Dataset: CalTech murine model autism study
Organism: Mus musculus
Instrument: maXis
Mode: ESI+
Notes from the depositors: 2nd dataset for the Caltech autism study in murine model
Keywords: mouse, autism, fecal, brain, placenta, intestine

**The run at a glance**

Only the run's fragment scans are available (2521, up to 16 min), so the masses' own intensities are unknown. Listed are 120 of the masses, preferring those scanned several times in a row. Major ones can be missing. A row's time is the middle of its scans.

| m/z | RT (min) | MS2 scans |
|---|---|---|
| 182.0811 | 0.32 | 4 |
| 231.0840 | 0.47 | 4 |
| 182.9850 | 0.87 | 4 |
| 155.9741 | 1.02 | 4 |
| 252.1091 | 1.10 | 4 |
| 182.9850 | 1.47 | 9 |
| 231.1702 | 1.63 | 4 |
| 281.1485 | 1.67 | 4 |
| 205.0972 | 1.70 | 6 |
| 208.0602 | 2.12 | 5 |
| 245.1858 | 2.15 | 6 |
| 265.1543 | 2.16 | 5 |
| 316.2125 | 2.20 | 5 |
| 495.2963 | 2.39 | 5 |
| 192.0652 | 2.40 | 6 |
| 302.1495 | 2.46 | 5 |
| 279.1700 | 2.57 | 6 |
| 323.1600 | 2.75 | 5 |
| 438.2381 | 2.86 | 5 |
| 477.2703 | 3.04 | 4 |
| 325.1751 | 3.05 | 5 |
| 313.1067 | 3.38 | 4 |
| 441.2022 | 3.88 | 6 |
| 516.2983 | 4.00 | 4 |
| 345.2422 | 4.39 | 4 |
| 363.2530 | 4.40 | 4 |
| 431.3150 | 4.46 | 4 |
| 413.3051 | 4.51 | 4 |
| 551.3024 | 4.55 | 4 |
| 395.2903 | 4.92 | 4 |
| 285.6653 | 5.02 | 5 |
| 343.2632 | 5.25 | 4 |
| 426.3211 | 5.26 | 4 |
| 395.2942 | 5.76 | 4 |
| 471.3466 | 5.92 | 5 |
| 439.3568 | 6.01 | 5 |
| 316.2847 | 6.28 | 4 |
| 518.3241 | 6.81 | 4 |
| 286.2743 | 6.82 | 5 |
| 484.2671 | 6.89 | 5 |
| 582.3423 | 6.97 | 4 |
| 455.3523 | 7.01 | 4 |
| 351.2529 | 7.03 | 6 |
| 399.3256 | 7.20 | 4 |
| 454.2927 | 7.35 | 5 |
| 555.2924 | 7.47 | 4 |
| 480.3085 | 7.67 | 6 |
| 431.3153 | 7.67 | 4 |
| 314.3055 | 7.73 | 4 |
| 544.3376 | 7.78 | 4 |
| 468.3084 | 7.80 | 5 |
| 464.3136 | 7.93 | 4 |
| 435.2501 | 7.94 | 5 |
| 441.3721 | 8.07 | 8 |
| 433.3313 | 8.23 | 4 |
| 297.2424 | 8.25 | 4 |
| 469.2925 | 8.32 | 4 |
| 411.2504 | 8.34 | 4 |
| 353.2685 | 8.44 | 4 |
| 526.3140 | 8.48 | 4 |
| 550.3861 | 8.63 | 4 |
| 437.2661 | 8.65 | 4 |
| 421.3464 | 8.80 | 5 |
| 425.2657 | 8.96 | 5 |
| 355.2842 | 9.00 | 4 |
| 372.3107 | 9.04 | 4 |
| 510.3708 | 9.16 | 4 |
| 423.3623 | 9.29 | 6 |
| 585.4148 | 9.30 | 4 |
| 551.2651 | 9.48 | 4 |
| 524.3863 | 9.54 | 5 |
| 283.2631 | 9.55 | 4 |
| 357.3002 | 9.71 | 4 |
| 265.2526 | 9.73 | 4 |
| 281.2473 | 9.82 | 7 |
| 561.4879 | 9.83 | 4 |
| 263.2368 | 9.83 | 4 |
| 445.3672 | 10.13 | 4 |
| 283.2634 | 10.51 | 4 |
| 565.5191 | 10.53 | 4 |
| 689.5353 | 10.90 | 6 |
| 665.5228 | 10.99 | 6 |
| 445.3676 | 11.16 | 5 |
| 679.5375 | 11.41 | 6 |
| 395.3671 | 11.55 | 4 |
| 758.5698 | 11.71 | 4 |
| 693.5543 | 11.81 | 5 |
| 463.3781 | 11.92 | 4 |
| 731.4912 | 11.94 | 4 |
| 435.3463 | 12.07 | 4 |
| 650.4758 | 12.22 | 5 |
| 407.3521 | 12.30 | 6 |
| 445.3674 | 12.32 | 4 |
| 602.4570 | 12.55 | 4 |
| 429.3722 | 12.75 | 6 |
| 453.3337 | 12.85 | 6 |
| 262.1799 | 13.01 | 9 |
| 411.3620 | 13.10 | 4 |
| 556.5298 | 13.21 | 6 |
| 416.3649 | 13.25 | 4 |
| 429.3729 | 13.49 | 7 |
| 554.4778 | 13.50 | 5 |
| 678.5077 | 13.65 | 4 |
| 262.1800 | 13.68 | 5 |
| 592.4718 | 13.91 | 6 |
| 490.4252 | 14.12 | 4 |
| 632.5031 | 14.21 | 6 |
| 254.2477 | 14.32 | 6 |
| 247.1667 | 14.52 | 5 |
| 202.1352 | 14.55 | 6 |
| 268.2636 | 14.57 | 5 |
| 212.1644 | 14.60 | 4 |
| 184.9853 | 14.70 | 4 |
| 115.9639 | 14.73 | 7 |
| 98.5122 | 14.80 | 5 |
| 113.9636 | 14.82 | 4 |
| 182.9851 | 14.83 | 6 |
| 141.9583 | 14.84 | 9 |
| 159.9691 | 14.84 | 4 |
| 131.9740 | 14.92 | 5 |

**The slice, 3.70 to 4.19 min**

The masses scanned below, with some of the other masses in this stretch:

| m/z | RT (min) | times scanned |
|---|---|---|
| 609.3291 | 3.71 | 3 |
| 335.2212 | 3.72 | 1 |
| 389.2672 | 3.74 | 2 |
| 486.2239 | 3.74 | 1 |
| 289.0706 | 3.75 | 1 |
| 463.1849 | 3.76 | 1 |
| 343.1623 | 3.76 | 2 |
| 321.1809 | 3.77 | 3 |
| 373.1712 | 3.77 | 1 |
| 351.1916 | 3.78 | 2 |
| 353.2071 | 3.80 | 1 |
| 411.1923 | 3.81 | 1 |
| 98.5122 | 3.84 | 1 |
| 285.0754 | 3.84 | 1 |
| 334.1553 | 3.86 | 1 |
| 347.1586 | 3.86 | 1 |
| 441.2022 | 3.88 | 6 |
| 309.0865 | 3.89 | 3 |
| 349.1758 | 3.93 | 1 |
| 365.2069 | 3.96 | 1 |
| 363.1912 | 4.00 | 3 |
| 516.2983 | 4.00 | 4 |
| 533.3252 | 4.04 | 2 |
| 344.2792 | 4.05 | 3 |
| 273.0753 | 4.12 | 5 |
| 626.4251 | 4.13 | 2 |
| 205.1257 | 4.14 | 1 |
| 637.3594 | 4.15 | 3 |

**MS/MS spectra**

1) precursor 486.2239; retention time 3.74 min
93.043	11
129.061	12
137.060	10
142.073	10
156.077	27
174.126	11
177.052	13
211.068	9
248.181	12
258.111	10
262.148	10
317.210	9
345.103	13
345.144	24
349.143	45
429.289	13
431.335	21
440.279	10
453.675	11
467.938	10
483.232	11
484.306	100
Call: Low-mass fragments fit 156.077 C6H10N3O2+, 137.060 C8H9O2+.

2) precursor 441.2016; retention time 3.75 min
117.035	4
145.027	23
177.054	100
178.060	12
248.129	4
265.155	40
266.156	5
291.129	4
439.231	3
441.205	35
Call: [M+H]+ of C24H28N2O6; a weak lead is Diferuloyl putrescine, COc1cc(C=CC(=O)NCCCCNC(=O)C=Cc2ccc(O)c(OC)c2)ccc1O or something close to it. A better scan would help confirm this. Estimated probability 0.69.
Candidates for C24H28N2O6 [M+H]+, with the chance of each: Diferuloyl putrescine, COc1cc(C=CC(=O)NCCCCNC(=O)C=Cc2ccc(O)c(OC)c2)ccc1O (39%) | COc1ccc(C=CC(=O)NCCCCNC(=O)C=Cc2ccc(OC)c(O)c2)cc1O (11%) | not listed (50%)
Annotated peaks: 441.205: C24H29N2O6+ (precursor) | 265.155: C14H21N2O3+ loss of C10H8O3 | 177.054: C10H9O3+

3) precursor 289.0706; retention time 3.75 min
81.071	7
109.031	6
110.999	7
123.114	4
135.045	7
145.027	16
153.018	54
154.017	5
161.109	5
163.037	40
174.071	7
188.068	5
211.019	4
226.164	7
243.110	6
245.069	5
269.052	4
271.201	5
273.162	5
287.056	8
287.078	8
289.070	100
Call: Composition C15H13O6+; not identified further.

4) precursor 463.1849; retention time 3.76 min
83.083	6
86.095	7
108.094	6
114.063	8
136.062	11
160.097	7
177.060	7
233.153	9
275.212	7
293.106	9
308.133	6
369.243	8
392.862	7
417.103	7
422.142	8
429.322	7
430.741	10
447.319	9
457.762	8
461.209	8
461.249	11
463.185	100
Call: Composition C24H28N2NaO6+; not identified further. Another ion of the same compound would help confirm this.

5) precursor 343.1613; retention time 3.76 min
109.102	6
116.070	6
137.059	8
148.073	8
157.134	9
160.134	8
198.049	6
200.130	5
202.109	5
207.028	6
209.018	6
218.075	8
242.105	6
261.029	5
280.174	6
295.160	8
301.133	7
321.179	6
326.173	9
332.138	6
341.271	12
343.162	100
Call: Best ion formula, uncertain: C17H24N2NaO4+. Another ion of the same compound would help confirm this.

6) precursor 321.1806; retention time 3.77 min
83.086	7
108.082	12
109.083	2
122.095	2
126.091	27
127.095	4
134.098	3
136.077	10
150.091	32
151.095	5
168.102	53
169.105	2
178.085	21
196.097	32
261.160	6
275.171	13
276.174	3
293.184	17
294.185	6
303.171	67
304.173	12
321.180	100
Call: Likely formula C17H24N2O4 ([M+H]+, ion C17H25N2O4+). A better scan would help confirm this. Estimated probability 0.90.
Annotated peaks: 321.180: C17H25N2O4+ (precursor) | 261.160: C15H21N2O2+ loss of C2H4O2 | 196.097: C10H14NO3+ loss of C7H11NO | 178.085: C10H12NO2+ loss of C7H13NO2 | 168.102: C9H14NO2+ loss of C8H11NO2 | 150.091: C9H12NO+ loss of C8H13NO3 | 126.091: C7H12NO+ loss of C10H13NO3 | 83.086: C6H11+

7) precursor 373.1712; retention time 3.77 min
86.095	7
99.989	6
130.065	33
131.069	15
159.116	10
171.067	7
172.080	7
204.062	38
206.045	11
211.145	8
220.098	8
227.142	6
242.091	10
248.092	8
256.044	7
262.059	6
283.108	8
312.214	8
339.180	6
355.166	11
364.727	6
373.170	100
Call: Low-mass fragments fit 159.116 C12H15+, 130.065 C9H8N+. Possible markers: 130.065 (indole methylene).

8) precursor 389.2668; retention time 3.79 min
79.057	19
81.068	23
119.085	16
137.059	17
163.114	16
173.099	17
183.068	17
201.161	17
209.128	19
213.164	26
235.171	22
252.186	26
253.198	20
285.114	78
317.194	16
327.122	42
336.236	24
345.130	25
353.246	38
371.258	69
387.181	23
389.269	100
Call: Best ion formula, uncertain: C24H37O4+. A better scan would help confirm this. Some main peaks are unassigned, so the spectrum may be mixed.

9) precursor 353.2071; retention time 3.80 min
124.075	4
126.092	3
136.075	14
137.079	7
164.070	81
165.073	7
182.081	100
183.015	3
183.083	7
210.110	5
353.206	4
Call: Best ion formula, uncertain: C18H29N2O5+. A better scan would help confirm this. Estimated probability 0.81.
Annotated peaks: 353.206: C18H29N2O5+ (precursor) | 182.081: C9H12NO3+ loss of C9H17NO2 | 164.070: C9H10NO2+ loss of C9H19NO3 | 136.075: C8H10NO+ | 124.075: C7H10NO+

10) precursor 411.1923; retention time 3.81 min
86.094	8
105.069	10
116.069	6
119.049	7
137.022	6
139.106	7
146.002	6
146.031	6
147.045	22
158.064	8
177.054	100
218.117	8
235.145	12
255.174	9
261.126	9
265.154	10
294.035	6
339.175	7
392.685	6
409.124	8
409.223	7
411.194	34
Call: Likely formula C23H26N2O5 ([M+H]+, ion C23H27N2O5+). A better scan would help confirm this. Estimated probability 0.90.
Candidates for C23H26N2O5 [M+H]+, with the chance of each: COc1cc(C=CC(=O)NCCCCNC(=O)C=Cc2ccc(O)cc2)ccc1O (34%) | Coumaroyl feruloylputrescine, COc1cc(C=CC(=O)N(CCCCN)C(=O)C=Cc2ccc(O)cc2)ccc1O (4%) | not listed (62%)
Annotated peaks: 411.194: C23H27N2O5+ (precursor) | 265.154: C14H21N2O3+ loss of C9H6O2 | 261.126: C19H17O+ loss of C4H10N2O4 | 255.174: C18H23O+ loss of C5H4N2O4 | 218.117: C13H16NO2+ loss of C10H11NO3 | 177.054: C10H9O3+ | 119.049: C8H7O+ | 105.069: C8H9+

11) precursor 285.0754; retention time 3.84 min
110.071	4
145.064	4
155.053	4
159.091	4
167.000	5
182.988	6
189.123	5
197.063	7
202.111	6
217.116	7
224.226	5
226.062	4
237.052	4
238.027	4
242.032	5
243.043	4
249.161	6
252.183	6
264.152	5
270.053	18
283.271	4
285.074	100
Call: Best ion formula, uncertain: C16H13O5+.

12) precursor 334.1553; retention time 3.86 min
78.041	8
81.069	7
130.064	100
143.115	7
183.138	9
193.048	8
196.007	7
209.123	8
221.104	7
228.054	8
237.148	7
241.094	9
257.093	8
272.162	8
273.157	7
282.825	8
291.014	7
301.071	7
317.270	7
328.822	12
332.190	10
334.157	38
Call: Best ion formula, uncertain: C20H20N3O2+. Estimated probability 0.57.
Annotated peaks: 334.157: C20H20N3O2+ (precursor) | 130.064: C9H8N+

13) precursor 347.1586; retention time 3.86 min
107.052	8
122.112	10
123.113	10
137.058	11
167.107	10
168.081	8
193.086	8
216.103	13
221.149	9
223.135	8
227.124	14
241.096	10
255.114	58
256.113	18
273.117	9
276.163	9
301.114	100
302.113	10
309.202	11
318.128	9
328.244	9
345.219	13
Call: Best ion formula, uncertain: C18H23N2O5+. A better scan would help confirm this. Some main peaks are unassigned, so the spectrum may be mixed.

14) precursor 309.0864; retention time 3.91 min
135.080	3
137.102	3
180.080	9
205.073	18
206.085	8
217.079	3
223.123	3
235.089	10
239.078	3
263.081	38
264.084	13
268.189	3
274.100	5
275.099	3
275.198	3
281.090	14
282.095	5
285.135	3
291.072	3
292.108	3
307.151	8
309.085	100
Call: Likely formula C17H12N2O4 ([M+H]+, ion C17H13N2O4+).

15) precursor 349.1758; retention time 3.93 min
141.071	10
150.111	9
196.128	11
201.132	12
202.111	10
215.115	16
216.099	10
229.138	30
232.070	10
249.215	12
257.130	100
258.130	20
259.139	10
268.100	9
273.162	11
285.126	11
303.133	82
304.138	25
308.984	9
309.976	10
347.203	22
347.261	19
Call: Best ion formula, uncertain: C18H25N2O5+.

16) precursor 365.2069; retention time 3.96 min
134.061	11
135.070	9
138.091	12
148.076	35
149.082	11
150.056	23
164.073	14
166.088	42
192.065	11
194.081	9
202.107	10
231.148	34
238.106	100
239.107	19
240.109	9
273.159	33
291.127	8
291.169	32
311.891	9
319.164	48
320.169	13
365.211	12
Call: Best ion formula, uncertain: C19H29N2O5+. Estimated probability 0.55.
Annotated peaks: 365.211: C19H29N2O5+ (precursor) | 319.164: C17H23N2O4+ loss of C2H6O | 291.169: C16H23N2O3+ loss of C3H6O2 | 273.159: C16H21N2O2+ loss of C3H8O3 | 239.107: C16H15O2+ | 238.106: C12H16NO4+ loss of C7H13NO | 231.148: C14H19N2O+ loss of C5H10O4 | 202.107: C9H16NO4+ loss of C10H13NO | 194.081: C10H12NO3+ loss of C9H17NO2 | 192.065: C10H10NO3+ loss of C9H19NO2 | 148.076: C9H10NO+ | 138.091: C8H12NO+

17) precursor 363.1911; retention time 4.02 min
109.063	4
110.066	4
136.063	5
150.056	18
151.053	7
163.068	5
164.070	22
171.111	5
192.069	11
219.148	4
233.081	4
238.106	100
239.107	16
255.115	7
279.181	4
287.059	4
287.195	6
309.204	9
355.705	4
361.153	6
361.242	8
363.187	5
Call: Best ion formula, uncertain: C19H27N2O5+.

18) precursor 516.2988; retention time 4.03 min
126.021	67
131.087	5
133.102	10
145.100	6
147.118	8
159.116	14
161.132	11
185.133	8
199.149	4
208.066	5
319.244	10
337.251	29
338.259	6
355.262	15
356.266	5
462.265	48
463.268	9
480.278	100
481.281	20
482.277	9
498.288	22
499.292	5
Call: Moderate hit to taurohyocholic acid, CC(CCC(=O)NCCS(=O)(=O)O)C1CCC2C3C(O)C(O)C4CC(O)CCC4(C)C3CCC12C; C26H45NO7S as [M+H]+. The formula is firmer than the structure. Ambiguous: Taurocholic acid (CC(CCC(=O)NCCS(=O)(=O)O)C1CCC2C3C(O)CC4CC(O)CCC4(C)C3CC(O)C12C) fits too. Compound class: Lipids and lipid-like molecules > Steroids and steroid derivatives.
Annotated peaks: 480.278: C26H42NO5S+ loss of 2 H2O | 462.265: C26H40NO4S+ loss of 3 H2O | 355.262: C24H35O2+ | 337.251: C24H33O+ | 319.244: C21H35S+ loss of C5H11NO7 | 161.132: C12H17+ | 159.116: C12H15+ | 133.102: C10H13+ | 126.021: C2H8NO3S+

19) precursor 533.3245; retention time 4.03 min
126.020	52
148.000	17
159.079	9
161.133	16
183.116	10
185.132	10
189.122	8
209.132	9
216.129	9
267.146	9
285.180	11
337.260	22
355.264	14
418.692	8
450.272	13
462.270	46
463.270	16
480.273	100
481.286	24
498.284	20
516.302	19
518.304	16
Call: Comes out with scan 18, and the two masses fit one molecule, C26H45NO7S, as [M+H]+ there and [M+NH4]+ here. The ion is then C26H49N2O7S+.

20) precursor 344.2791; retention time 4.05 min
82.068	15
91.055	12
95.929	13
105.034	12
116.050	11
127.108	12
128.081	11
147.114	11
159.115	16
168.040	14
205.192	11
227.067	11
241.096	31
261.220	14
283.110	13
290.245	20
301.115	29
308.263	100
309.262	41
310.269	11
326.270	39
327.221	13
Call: Best ion formula, uncertain: C19H38NO4+. Some main peaks are unassigned, so the spectrum may be mixed.

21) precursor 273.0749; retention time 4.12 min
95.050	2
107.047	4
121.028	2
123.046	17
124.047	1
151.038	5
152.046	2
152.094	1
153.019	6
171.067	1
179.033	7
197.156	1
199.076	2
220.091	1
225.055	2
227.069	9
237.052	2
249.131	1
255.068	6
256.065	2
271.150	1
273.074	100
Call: Composition C15H13O5+; not identified further. A better scan would help confirm this.

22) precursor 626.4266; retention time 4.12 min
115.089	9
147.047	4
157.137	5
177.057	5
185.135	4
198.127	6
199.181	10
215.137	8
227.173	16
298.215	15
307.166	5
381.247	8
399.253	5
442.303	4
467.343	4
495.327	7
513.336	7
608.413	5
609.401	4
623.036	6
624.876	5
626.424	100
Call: Mass differences fit NH3 to 609.401.

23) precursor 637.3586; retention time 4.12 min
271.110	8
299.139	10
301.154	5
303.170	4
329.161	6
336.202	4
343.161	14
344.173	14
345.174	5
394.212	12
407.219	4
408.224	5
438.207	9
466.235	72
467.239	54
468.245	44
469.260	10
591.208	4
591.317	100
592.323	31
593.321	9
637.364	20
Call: Best ion formula, uncertain: C35H49N4O7+. Estimated probability 0.69.
Annotated peaks: 637.364: C35H49N4O7+ (precursor) | 591.317: C33H43N4O6+ loss of C2H6O | 467.239: C26H33N3O5+• | 466.235: C28H34O6+• | 407.219: C21H31N2O6+ | 394.212: C23H28N3O3+ | 344.173: C19H24N2O4+• | 343.161: C14H23N4O6+ | 336.202: C15H30NO7+ | 329.161: C17H21N4O3+ | 303.170: C17H23N2O3+ | 301.154: C17H21N2O3+ | 299.139: C17H19N2O3+

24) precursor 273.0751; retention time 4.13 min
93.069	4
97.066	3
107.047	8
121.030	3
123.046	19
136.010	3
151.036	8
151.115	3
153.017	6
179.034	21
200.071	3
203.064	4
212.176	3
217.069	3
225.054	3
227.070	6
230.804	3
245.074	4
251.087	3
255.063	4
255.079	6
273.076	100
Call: Composition C15H13O5+; not identified further.

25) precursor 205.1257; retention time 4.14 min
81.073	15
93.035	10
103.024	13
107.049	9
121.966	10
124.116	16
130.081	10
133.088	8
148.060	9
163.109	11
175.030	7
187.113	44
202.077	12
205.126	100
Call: No confident match or formula.

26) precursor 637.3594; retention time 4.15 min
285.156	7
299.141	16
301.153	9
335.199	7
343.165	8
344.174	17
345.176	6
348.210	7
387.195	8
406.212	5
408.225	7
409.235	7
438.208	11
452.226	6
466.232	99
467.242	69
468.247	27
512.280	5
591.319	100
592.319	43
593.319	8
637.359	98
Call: Best ion formula, uncertain: C35H49N4O7+. Estimated probability 0.69.
Annotated peaks: 637.359: C35H49N4O7+ (precursor) | 593.319: C34H45N2O7+ loss of CH4N2 | 512.280: C33H38NO4+ | 467.242: C28H35O6+ loss of C7H14N4O | 466.232: C26H32N3O5+ loss of C9H17NO2 | 406.212: C24H28N3O3+ | 387.195: C26H27O3+ | 344.174: C22H22N3O+ | 343.165: C19H23N2O4+ | 335.199: C23H27O2+ | 301.153: C17H21N2O3+ | 299.141: C20H17N3+• | 285.156: C12H21N4O4+

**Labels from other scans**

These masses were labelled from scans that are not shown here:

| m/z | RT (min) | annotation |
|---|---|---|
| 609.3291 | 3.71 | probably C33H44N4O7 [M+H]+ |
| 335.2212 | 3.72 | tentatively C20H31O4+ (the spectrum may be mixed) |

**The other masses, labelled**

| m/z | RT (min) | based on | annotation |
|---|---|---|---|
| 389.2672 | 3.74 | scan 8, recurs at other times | tentatively C24H37O4+ (the spectrum may be mixed) (perhaps background, or a peak's tail) |
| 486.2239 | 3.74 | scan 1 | not assigned |
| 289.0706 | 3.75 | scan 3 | probably C15H13O6+ |
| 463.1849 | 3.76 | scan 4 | probably C24H28N2NaO6+ |
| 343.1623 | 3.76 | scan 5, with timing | probably [M+Na]+ of the molecule that gives 321.1809 (C17H24N2O4) |
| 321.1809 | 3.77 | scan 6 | probably C17H24N2O4 [M+H]+ |
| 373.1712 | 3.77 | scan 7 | not assigned |
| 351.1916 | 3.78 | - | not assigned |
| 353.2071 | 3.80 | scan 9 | tentatively C18H29N2O5+ |
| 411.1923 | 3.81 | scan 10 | probably C23H26N2O5 [M+H]+ |
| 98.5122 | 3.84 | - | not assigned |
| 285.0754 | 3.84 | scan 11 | tentatively C16H13O5+ |
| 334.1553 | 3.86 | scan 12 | tentatively C20H20N3O2+ |
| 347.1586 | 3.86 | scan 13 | tentatively C18H23N2O5+ (the spectrum may be mixed) |
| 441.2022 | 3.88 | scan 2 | tentatively Diferuloyl putrescine or an isomer, C24H28N2O6 [M+H]+ |
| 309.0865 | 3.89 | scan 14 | probably C17H12N2O4 [M+H]+ |
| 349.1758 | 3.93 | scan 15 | tentatively C18H25N2O5+ |
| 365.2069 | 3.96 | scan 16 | tentatively C19H29N2O5+ |
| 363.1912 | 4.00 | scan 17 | tentatively C19H27N2O5+ |
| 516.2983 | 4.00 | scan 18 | tentatively taurohyocholic acid or an isomer, C26H45NO7S [M+H]+ |
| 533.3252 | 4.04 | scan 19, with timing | probably [M+NH4]+ of the molecule that gives 516.2983 (tentatively taurohyocholic acid or an isomer) |
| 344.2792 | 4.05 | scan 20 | tentatively C19H38NO4+ (the spectrum may be mixed) |
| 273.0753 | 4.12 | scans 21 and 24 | probably C15H13O5+ |
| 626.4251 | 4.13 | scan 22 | not assigned |
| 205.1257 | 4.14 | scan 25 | not assigned |
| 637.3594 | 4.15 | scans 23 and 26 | tentatively C35H49N4O7+ |

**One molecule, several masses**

- At 3.77 min, 2 masses probably come from one molecule, C17H24N2O4: 321.1809 [M+H]+ and 343.1623 [M+Na]+.
- At 4.00 min, 2 masses probably come from one molecule, tentatively taurohyocholic acid or an isomer (C26H45NO7S): 516.2983 [M+H]+ and 533.3252 [M+NH4]+.